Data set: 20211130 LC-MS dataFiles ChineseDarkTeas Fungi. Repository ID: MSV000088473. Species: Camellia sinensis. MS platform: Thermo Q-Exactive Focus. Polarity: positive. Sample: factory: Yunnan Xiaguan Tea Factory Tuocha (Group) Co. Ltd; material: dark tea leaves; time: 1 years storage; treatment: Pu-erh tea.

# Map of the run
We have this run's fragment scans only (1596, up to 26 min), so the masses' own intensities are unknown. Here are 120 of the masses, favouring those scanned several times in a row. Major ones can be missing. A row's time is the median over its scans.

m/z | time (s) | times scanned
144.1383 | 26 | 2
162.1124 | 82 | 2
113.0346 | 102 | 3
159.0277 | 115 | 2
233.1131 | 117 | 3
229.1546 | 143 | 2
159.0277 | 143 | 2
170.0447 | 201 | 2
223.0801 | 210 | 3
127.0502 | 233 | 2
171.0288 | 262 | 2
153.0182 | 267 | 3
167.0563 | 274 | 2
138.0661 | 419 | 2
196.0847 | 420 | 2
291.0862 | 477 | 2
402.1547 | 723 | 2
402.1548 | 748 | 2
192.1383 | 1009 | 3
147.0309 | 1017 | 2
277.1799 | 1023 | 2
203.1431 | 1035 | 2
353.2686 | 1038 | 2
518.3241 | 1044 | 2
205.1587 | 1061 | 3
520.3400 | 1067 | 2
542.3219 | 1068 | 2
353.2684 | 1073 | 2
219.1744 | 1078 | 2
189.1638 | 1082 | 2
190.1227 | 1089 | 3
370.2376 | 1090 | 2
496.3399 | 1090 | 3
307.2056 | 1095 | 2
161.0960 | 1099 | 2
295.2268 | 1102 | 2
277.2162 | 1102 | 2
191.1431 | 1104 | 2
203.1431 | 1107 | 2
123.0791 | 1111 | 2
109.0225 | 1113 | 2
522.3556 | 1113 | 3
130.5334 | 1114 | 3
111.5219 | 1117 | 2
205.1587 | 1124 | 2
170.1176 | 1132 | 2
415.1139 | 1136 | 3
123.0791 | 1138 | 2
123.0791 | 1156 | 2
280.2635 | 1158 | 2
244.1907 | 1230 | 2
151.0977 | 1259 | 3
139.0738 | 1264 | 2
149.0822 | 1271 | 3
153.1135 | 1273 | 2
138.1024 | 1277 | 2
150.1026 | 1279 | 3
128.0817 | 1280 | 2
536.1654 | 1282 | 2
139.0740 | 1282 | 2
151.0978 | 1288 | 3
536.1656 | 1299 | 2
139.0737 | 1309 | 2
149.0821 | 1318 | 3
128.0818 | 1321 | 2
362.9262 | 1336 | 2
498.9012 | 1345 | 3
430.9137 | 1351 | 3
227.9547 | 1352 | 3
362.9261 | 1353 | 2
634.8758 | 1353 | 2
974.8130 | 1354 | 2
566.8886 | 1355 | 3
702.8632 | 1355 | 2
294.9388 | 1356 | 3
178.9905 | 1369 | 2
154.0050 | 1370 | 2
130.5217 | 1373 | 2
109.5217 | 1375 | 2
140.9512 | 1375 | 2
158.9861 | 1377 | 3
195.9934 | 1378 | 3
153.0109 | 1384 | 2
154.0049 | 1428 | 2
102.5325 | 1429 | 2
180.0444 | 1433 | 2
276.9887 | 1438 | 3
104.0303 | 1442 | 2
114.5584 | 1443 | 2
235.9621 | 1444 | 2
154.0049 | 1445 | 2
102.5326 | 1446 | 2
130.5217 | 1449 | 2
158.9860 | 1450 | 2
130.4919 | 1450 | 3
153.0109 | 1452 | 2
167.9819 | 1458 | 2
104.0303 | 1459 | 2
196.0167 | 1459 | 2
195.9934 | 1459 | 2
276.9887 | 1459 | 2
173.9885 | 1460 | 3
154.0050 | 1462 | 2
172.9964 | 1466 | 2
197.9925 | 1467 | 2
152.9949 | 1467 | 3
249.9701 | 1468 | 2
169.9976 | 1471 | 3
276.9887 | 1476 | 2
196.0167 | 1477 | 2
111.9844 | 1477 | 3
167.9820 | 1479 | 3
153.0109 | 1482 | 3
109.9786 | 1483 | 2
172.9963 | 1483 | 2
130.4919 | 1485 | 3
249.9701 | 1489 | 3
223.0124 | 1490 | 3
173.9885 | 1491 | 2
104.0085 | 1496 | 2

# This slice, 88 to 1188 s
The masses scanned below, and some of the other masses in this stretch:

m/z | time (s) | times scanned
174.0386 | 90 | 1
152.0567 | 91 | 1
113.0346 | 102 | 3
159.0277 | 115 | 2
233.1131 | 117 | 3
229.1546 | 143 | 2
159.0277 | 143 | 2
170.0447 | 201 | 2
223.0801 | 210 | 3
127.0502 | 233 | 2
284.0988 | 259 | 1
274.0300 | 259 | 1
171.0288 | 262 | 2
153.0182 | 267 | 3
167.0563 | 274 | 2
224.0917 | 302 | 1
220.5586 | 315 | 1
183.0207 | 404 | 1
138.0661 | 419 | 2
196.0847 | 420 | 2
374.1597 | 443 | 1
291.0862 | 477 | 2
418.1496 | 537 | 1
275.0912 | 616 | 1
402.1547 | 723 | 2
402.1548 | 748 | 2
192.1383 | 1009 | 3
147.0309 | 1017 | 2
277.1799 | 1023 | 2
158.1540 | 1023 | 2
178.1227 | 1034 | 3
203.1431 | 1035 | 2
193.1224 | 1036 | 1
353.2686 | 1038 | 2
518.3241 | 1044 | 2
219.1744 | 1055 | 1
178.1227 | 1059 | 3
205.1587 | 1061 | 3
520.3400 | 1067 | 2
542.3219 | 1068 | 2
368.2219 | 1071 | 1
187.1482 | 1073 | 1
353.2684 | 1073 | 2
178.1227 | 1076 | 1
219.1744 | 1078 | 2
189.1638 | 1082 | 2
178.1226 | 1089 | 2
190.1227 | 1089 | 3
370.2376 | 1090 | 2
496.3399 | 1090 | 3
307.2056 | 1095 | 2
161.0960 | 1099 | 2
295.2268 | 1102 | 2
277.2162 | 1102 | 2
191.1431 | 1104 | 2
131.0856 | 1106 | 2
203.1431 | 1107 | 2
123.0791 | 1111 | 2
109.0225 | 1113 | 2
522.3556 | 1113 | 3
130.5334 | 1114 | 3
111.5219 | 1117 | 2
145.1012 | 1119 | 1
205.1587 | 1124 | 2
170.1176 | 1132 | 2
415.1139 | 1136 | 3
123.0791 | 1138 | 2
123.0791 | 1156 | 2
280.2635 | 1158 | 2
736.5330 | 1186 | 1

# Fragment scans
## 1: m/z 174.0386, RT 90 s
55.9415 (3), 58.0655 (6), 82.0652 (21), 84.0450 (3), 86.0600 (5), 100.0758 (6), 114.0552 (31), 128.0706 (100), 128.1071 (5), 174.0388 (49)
The ion is C5H5N5NaO+. This ion alone may not settle the call. Some main peaks are unassigned, so the spectrum may be mixed.

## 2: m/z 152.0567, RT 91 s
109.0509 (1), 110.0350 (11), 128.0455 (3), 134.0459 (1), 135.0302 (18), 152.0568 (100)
[M+H]+ of guanine (C5H5N5O); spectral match. Nc1nc(=O)c2[nH]cnc2[nH]1. (Organoheterocyclic compounds / Imidazopyrimidines).
Peaks:
- 109.0509 = C4H5N4+
- 110.0350 = C4H4N3O+
- 134.0459 = C5H4N5+
- 135.0302 = C5H3N4O+
- 152.0568 = C5H6N5O+ precursor

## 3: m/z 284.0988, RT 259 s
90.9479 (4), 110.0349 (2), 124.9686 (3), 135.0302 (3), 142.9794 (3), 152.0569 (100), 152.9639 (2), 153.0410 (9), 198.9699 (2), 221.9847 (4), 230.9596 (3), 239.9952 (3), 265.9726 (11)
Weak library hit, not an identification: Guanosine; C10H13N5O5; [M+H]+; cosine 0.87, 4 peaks. Precursor loses C5H8O4 to 152.0569.

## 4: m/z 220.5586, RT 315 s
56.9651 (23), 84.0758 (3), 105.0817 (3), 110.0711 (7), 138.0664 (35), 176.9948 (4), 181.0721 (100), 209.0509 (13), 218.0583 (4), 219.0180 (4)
No annotation.

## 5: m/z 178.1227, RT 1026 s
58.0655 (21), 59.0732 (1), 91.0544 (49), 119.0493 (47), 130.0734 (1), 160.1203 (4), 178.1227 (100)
The ion is C11H16NO+.
Peaks:
- 58.0655 = C3H8N+
- 91.0544 = C7H7+
- 119.0493 = C8H7O+
- 178.1227 = C11H16NO+ precursor
Ranked candidates for C11H16NO [M]+:
- (3-formylphenyl)methyl-trimethylazanium, C[N+](C)(C)Cc1cccc(C=O)c1: 0.34
- (2-formylphenyl)methyl-trimethylazanium, C[N+](C)(C)Cc1ccccc1C=O: 0.27
- trimethyl(phenacyl)azanium, C[N+](C)(C)CC(=O)c1ccccc1: 0.16
- (4-formylphenyl)methyl-trimethylazanium, C[N+](C)(C)Cc1ccc(C=O)cc1: 0.04
- none of these: 0.19

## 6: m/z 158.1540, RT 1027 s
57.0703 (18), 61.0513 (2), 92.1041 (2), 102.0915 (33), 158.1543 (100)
Ion C9H20NO+, likely [M+H]+ of C9H19NO; structure open.
Peaks:
- 57.0703 = C4H9+
- 102.0915 = C5H12NO+
- 158.1543 = C9H20NO+ precursor
Ranked candidates for C9H19NO [M+H]+:
- N,N-dibutylformamide, CCCCN(C=O)CCCC: 0.35
- N-tert-butyl-2,2-dimethylpropanamide, CC(C)(C)NC(=O)C(C)(C)C: 0.06
- none of these: 0.59

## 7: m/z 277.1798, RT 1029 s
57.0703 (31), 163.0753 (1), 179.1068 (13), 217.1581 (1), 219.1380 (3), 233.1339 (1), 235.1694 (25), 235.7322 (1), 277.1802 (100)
The ion is C17H25O3+.
Peaks:
- 57.0703 = C4H9+
- 179.1068 = C11H15O2+
- 219.1380 = C14H19O2+
- 235.1694 = C15H23O2+
- 277.1802 = C17H25O3+ precursor

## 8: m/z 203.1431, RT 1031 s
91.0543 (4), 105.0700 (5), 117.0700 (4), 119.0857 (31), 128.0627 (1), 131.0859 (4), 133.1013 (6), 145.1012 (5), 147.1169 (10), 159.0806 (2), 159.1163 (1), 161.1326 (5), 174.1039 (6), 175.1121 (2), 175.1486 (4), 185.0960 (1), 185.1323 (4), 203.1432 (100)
The ion is C14H19O+.
Peaks:
- 91.0543 = C7H7+
- 105.0700 = C8H9+
- 117.0700 = C9H9+
- 119.0857 = C9H11+
- 131.0859 = C10H11+
- 133.1013 = C10H13+
- 145.1012 = C11H13+
- 147.1169 = C11H15+
- 159.0806 = C11H11O+
- 161.1326 = C12H17+
- 174.1039 = C12H14O+•
- 175.1121 = C12H15O+
- 175.1486 = C13H19+
- 185.1323 = C14H17+
- 203.1432 = C14H19O+ precursor

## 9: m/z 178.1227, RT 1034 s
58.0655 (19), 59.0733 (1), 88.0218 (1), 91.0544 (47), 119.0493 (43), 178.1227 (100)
The ion is C11H16NO+. Class: Benzene and substituted derivatives.
Peaks:
- 58.0655 = C3H8N+
- 91.0544 = C7H7+
- 119.0493 = C8H7O+
- 178.1227 = C11H16NO+ precursor
Ranked candidates for C11H16NO [M]+:
- (3-formylphenyl)methyl-trimethylazanium, C[N+](C)(C)Cc1cccc(C=O)c1: 0.34
- (2-formylphenyl)methyl-trimethylazanium, C[N+](C)(C)Cc1ccccc1C=O: 0.27
- trimethyl(phenacyl)azanium, C[N+](C)(C)CC(=O)c1ccccc1: 0.16
- (4-formylphenyl)methyl-trimethylazanium, C[N+](C)(C)Cc1ccc(C=O)cc1: 0.04
- none of these: 0.19

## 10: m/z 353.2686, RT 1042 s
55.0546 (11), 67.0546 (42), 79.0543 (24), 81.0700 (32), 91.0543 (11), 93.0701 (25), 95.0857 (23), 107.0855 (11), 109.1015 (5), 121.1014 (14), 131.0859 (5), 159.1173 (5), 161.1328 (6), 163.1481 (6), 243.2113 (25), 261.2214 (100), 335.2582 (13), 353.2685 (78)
[M+H]+ of MG 18:3, C21H36O4.
Peaks:
- 55.0546 = C4H7+
- 67.0546 = C5H7+
- 79.0543 = C6H7+
- 81.0700 = C6H9+
- 91.0543 = C7H7+
- 93.0701 = C7H9+
- 95.0857 = C7H11+
- 107.0855 = C8H11+
- 109.1015 = C8H13+
- 121.1014 = C9H13+
- 131.0859 = C10H11+
- 159.1173 = C12H15+
- 161.1328 = C12H17+
- 163.1481 = C12H19+
- 243.2113 = C18H27+
- 261.2214 = C18H29O+
- 335.2582 = C21H35O3+
- 353.2685 = C21H37O4+ precursor

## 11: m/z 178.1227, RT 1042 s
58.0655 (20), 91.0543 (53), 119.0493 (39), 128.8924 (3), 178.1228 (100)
Ion C11H16NO+, likely [M+H]+ of C11H15NO; structure open.
Peaks:
- 58.0655 = C3H8N+
- 91.0543 = C7H7+
- 119.0493 = C8H7O+
- 178.1228 = C11H16NO+ precursor

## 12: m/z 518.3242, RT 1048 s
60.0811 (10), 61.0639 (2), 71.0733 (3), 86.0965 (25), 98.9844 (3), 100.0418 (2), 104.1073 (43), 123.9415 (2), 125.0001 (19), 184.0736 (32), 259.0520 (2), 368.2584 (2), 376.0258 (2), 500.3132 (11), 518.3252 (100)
lysophosphatidylcholine; LPC 18:3; C26H48NO7P; [M+H]+.
Peaks:
- 60.0811 = C3H10N+
- 61.0639 = C3H9O+
- 86.0965 = C5H12N+
- 98.9844 = H4O4P+
- 104.1073 = C5H14NO+
- 125.0001 = C2H6O4P+
- 184.0736 = C5H15NO4P+
- 259.0520 = C14H12O3P+
- 368.2584 = C24H34NO2+
- 500.3132 = C26H47NO6P+
- 518.3252 = C26H49NO7P+ precursor

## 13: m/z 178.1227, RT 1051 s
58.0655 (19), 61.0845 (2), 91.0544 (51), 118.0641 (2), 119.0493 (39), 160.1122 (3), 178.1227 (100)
The ion is C11H16NO+.
Peaks:
- 58.0655 = C3H8N+
- 91.0544 = C7H7+
- 119.0493 = C8H7O+
- 160.1122 = C11H14N+
- 178.1227 = C11H16NO+ precursor
Ranked candidates for C11H16NO [M]+:
- (3-formylphenyl)methyl-trimethylazanium, C[N+](C)(C)Cc1cccc(C=O)c1: 0.34
- (2-formylphenyl)methyl-trimethylazanium, C[N+](C)(C)Cc1ccccc1C=O: 0.27
- trimethyl(phenacyl)azanium, C[N+](C)(C)CC(=O)c1ccccc1: 0.16
- (4-formylphenyl)methyl-trimethylazanium, C[N+](C)(C)Cc1ccc(C=O)cc1: 0.04
- none of these: 0.19

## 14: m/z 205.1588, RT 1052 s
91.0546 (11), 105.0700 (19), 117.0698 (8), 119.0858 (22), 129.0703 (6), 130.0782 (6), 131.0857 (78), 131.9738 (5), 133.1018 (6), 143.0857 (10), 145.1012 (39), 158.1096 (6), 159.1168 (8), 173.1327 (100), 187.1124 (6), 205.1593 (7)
The ion is C14H21O+.
Peaks:
- 91.0546 = C7H7+
- 105.0700 = C8H9+
- 117.0698 = C9H9+
- 119.0858 = C9H11+
- 131.0857 = C10H11+
- 133.1018 = C10H13+
- 143.0857 = C11H11+
- 145.1012 = C11H13+
- 159.1168 = C12H15+
- 173.1327 = C13H17+
- 205.1593 = C14H21O+ precursor

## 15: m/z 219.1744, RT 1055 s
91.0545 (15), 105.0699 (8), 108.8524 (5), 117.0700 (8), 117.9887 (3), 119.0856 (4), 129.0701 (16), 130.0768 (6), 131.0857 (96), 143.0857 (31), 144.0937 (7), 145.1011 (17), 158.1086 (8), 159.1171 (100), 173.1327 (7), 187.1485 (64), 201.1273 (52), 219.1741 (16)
The ion is C15H23O+.
Peaks:
- 91.0545 = C7H7+
- 105.0699 = C8H9+
- 117.0700 = C9H9+
- 131.0857 = C10H11+
- 145.1011 = C11H13+
- 159.1171 = C12H15+
- 173.1327 = C13H17+
- 187.1485 = C14H19+
- 219.1741 = C15H23O+ precursor

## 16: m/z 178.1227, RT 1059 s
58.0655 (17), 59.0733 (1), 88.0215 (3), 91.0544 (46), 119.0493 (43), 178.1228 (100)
The ion is C11H16NO+. Class: Benzene and substituted derivatives.
Peaks:
- 58.0655 = C3H8N+
- 91.0544 = C7H7+
- 119.0493 = C8H7O+
- 178.1228 = C11H16NO+ precursor
Ranked candidates for C11H16NO [M]+:
- (3-formylphenyl)methyl-trimethylazanium, C[N+](C)(C)Cc1cccc(C=O)c1: 0.34
- (2-formylphenyl)methyl-trimethylazanium, C[N+](C)(C)Cc1ccccc1C=O: 0.27
- trimethyl(phenacyl)azanium, C[N+](C)(C)CC(=O)c1ccccc1: 0.16
- (4-formylphenyl)methyl-trimethylazanium, C[N+](C)(C)Cc1ccc(C=O)cc1: 0.04
- none of these: 0.19

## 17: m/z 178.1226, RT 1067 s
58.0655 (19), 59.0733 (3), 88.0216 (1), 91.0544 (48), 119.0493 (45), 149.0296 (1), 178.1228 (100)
The ion is C11H16NO+.
Peaks:
- 58.0655 = C3H8N+
- 91.0544 = C7H7+
- 119.0493 = C8H7O+
- 178.1228 = C11H16NO+ precursor
Ranked candidates for C11H16NO [M]+:
- (3-formylphenyl)methyl-trimethylazanium, C[N+](C)(C)Cc1cccc(C=O)c1: 0.34
- (2-formylphenyl)methyl-trimethylazanium, C[N+](C)(C)Cc1ccccc1C=O: 0.27
- trimethyl(phenacyl)azanium, C[N+](C)(C)CC(=O)c1ccccc1: 0.16
- (4-formylphenyl)methyl-trimethylazanium, C[N+](C)(C)Cc1ccc(C=O)cc1: 0.04
- none of these: 0.19

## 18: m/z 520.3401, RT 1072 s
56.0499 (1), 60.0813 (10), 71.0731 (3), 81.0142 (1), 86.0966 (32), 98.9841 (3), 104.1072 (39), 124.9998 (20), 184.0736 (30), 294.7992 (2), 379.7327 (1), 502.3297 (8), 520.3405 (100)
Level 3: LPC 18:2 | C26H50NO7P | [M+H]+.
Peaks:
- 60.0813 = C3H10N+
- 86.0966 = C5H12N+
- 98.9841 = H4O4P+
- 104.1072 = C5H14NO+
- 124.9998 = C2H6O4P+
- 184.0736 = C5H15NO4P+
- 502.3297 = C26H49NO6P+
- 520.3405 = C26H51NO7P+ precursor

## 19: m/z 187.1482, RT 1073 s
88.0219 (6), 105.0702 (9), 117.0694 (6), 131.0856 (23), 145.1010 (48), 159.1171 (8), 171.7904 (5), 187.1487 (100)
The ion is C14H19+.
Peaks:
- 105.0702 = C8H9+
- 117.0694 = C9H9+
- 131.0856 = C10H11+
- 145.1010 = C11H13+
- 159.1171 = C12H15+
- 187.1487 = C14H19+ precursor

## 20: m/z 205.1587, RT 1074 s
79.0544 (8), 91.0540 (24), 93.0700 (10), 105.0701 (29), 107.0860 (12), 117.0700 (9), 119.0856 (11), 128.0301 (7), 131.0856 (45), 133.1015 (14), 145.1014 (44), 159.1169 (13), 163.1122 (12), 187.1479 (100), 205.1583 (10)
The ion is C14H21O+.
Peaks:
- 79.0544 = C6H7+
- 91.0540 = C7H7+
- 93.0700 = C7H9+
- 105.0701 = C8H9+
- 107.0860 = C8H11+
- 117.0700 = C9H9+
- 119.0856 = C9H11+
- 131.0856 = C10H11+
- 133.1015 = C10H13+
- 145.1014 = C11H13+
- 159.1169 = C12H15+
- 163.1122 = C11H15O+
- 187.1479 = C14H19+
- 205.1583 = C14H21O+ precursor

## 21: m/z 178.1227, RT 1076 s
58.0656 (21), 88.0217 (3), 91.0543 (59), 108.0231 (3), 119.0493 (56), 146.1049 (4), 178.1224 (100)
The ion is C11H16NO+.
Peaks:
- 58.0656 = C3H8N+
- 91.0543 = C7H7+
- 119.0493 = C8H7O+
- 178.1224 = C11H16NO+ precursor
Ranked candidates for C11H16NO [M]+:
- (3-formylphenyl)methyl-trimethylazanium, C[N+](C)(C)Cc1cccc(C=O)c1: 0.34
- (2-formylphenyl)methyl-trimethylazanium, C[N+](C)(C)Cc1ccccc1C=O: 0.27
- trimethyl(phenacyl)azanium, C[N+](C)(C)CC(=O)c1ccccc1: 0.16
- (4-formylphenyl)methyl-trimethylazanium, C[N+](C)(C)Cc1ccc(C=O)cc1: 0.04
- none of these: 0.19

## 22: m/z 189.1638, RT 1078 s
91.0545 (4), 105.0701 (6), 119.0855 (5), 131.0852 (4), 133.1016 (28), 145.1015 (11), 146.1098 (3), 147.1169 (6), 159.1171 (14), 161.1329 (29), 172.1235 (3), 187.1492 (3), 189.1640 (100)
The ion is C14H21+.
Peaks:
- 91.0545 = C7H7+
- 105.0701 = C8H9+
- 119.0855 = C9H11+
- 131.0852 = C10H11+
- 133.1016 = C10H13+
- 145.1015 = C11H13+
- 147.1169 = C11H15+
- 159.1171 = C12H15+
- 161.1329 = C12H17+
- 189.1640 = C14H21+ precursor

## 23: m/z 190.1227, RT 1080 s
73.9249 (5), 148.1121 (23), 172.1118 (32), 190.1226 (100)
Ion C12H16NO+, likely [M+H]+ of C12H15NO; structure open.
Peaks:
- 148.1121 = C10H14N+
- 172.1118 = C12H14N+
- 190.1226 = C12H16NO+ precursor
Ranked candidates:
- 1-(2-pyrrolidin-1-ylphenyl)ethanone, CC(=O)c1ccccc1N1CCCC1 as [M+H]+: 0.22
- (3-hydroxy-3-methyl-3aH-inden-2-ylidene)-dimethylazanium, C[N+](C)=C1C=C2C=CC=CC2C1(C)O as [M]+: 0.06
- 4-(3-methylanilino)pent-3-en-2-one, CC(=O)C=C(C)Nc1cccc(C)c1 as [M+H]+: 0.05
- 4-(4-methylanilino)pent-3-en-2-one, CC(=O)C=C(C)Nc1ccc(C)cc1 as [M+H]+: 0.03
- 1,5,7-trimethyl-3,4-dihydroquinolin-2-one, Cc1cc(C)c2c(c1)N(C)C(=O)CC2 as [M+H]+: 0.03
- none of these: 0.61

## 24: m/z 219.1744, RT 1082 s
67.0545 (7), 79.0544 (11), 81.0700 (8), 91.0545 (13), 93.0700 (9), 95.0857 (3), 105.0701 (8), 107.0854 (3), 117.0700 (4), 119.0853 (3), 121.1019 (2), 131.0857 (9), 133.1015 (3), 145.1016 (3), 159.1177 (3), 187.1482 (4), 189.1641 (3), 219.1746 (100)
The ion is C15H23O+.
Peaks:
- 67.0545 = C5H7+
- 79.0544 = C6H7+
- 81.0700 = C6H9+
- 91.0545 = C7H7+
- 93.0700 = C7H9+
- 95.0857 = C7H11+
- 105.0701 = C8H9+
- 107.0854 = C8H11+
- 117.0700 = C9H9+
- 119.0853 = C9H11+
- 121.1019 = C9H13+
- 131.0857 = C10H11+
- 133.1015 = C10H13+
- 145.1016 = C11H13+
- 159.1177 = C12H15+
- 187.1482 = C14H19+
- 189.1641 = C14H21+
- 219.1746 = C15H23O+ precursor

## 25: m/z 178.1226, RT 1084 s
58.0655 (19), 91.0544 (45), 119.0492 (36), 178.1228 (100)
The ion is C11H16NO+.
Peaks:
- 58.0655 = C3H8N+
- 91.0544 = C7H7+
- 119.0492 = C8H7O+
- 178.1228 = C11H16NO+ precursor
Ranked candidates for C11H16NO [M]+:
- (3-formylphenyl)methyl-trimethylazanium, C[N+](C)(C)Cc1cccc(C=O)c1: 0.34
- (2-formylphenyl)methyl-trimethylazanium, C[N+](C)(C)Cc1ccccc1C=O: 0.27
- trimethyl(phenacyl)azanium, C[N+](C)(C)CC(=O)c1ccccc1: 0.16
- (4-formylphenyl)methyl-trimethylazanium, C[N+](C)(C)Cc1ccc(C=O)cc1: 0.04
- none of these: 0.19

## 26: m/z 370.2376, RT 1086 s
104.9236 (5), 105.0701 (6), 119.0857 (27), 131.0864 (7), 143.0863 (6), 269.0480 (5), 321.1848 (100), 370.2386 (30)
The ion is C23H32NO3+.
Peaks:
- 105.0701 = C8H9+
- 119.0857 = C9H11+
- 131.0864 = C10H11+
- 143.0863 = C11H11+
- 321.1848 = C22H25O2+
- 370.2386 = C23H32NO3+ precursor

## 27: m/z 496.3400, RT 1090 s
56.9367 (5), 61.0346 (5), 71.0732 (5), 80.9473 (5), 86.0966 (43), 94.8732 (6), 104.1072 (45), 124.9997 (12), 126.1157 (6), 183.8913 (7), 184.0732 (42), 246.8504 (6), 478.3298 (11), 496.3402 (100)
Lipid: LPC 16:0 (C24H50NO7P, [M+H]+).
Peaks:
- 86.0966 = C5H12N+
- 104.1072 = C5H14NO+
- 124.9997 = C2H6O4P+
- 184.0732 = C5H15NO4P+
- 478.3298 = C24H49NO6P+
- 496.3402 = C24H51NO7P+ precursor

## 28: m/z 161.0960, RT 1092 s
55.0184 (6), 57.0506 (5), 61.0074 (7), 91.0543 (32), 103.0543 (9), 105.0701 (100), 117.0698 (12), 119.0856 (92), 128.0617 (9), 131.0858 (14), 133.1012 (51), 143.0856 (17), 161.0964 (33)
The ion is C11H13O+.
Peaks:
- 55.0184 = C3H3O+
- 91.0543 = C7H7+
- 103.0543 = C8H7+
- 105.0701 = C8H9+
- 117.0698 = C9H9+
- 119.0856 = C9H11+
- 131.0858 = C10H11+
- 133.1012 = C10H13+
- 143.0856 = C11H11+
- 161.0964 = C11H13O+ precursor

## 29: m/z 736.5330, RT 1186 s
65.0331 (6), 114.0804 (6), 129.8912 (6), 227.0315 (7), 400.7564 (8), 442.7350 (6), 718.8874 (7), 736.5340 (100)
The ion is C40H75NNaO9+. This ion alone may not settle the call.

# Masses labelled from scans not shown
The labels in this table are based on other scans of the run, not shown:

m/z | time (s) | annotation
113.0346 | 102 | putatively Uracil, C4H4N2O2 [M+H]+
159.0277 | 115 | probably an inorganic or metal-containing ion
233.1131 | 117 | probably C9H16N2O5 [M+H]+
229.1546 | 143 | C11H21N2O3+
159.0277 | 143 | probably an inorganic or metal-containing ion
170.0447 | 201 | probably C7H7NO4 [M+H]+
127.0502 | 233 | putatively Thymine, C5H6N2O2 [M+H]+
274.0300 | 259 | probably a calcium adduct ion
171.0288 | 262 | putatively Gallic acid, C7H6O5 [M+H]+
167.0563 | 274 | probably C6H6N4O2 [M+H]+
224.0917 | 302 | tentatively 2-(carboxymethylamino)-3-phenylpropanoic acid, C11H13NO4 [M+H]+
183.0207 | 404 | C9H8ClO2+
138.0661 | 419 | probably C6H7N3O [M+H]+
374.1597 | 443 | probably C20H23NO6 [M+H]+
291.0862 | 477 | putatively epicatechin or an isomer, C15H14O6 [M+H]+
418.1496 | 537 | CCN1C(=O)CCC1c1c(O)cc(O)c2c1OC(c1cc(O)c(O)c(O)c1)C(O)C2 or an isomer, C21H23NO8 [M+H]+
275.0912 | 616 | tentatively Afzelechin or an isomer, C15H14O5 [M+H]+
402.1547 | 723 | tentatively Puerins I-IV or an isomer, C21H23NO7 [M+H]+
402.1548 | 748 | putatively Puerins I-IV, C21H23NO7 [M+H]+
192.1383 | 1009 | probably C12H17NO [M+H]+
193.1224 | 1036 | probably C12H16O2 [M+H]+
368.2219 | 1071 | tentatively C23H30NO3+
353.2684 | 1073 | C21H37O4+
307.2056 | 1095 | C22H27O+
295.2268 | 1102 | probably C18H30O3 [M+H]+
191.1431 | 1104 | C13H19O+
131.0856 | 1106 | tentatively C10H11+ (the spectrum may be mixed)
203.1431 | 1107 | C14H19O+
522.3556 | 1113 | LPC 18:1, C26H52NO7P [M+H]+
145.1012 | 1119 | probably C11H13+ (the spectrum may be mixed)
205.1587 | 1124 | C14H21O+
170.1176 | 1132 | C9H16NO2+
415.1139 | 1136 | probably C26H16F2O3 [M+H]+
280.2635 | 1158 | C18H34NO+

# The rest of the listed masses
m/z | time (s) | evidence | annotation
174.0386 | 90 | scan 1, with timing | probably [M+Na]+ of the molecule that gives 152.0567 (putatively guanine)
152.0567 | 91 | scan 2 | putatively guanine, C5H5N5O [M+H]+
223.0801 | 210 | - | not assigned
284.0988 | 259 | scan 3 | not assigned
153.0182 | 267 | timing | probably [M+H-H2O]+ of the molecule that gives 171.0288 (putatively Gallic acid)
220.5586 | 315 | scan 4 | not assigned
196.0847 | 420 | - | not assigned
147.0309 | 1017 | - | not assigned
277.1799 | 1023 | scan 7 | C17H25O3+
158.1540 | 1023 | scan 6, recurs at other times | probably C9H19NO [M+H]+ (perhaps background, or a peak's tail)
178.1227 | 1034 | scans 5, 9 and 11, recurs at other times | probably C11H15NO [M+H]+ (perhaps background, or a peak's tail)
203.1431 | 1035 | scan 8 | C14H19O+
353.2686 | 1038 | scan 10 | MG 18:3, C21H36O4 [M+H]+
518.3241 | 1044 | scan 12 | LPC 18:3, C26H48NO7P [M+H]+
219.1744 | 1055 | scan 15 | C15H23O+
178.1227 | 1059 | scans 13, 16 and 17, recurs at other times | C11H16NO+ (perhaps background, or a peak's tail)
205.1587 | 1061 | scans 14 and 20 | C14H21O+
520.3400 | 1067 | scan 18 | LPC 18:2, C26H50NO7P [M+H]+
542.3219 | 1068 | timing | probably [M+Na]+ of the molecule that gives 520.3400 (LPC 18:2)
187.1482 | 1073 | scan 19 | C14H19+
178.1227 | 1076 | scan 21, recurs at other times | C11H16NO+ (perhaps background, or a peak's tail)
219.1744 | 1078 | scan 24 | C15H23O+
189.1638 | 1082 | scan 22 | C14H21+
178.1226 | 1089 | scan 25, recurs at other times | C11H16NO+ (perhaps background, or a peak's tail)
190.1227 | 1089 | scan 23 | probably C12H15NO [M+H]+
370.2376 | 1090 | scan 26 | C23H32NO3+
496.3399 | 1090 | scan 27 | LPC 16:0, C24H50NO7P [M+H]+
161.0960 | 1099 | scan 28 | C11H13O+
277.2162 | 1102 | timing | probably [M+H-H2O]+ of the molecule that gives 295.2268 (C18H30O3)
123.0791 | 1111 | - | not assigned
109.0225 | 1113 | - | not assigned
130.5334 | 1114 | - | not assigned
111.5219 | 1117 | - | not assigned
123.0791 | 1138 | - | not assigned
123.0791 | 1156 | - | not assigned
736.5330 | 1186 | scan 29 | probably C40H75NNaO9+

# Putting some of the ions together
- At 91 s, 2 masses probably come from one molecule, putatively guanine (C5H5N5O): 152.0567 [M+H]+ and 174.0386 [M+Na]+.
- At 262 s, 2 masses probably come from one molecule, putatively Gallic acid (C7H6O5): 171.0288 [M+H]+ and 153.0182 [M+H-H2O]+.
- At 1067 s, 2 masses probably come from one molecule, LPC 18:2 (C26H50NO7P): 520.3400 [M+H]+ and 542.3219 [M+Na]+.
- At 1102 s, 2 masses probably come from one molecule, C18H30O3: 295.2268 [M+H]+ and 277.2162 [M+H-H2O]+.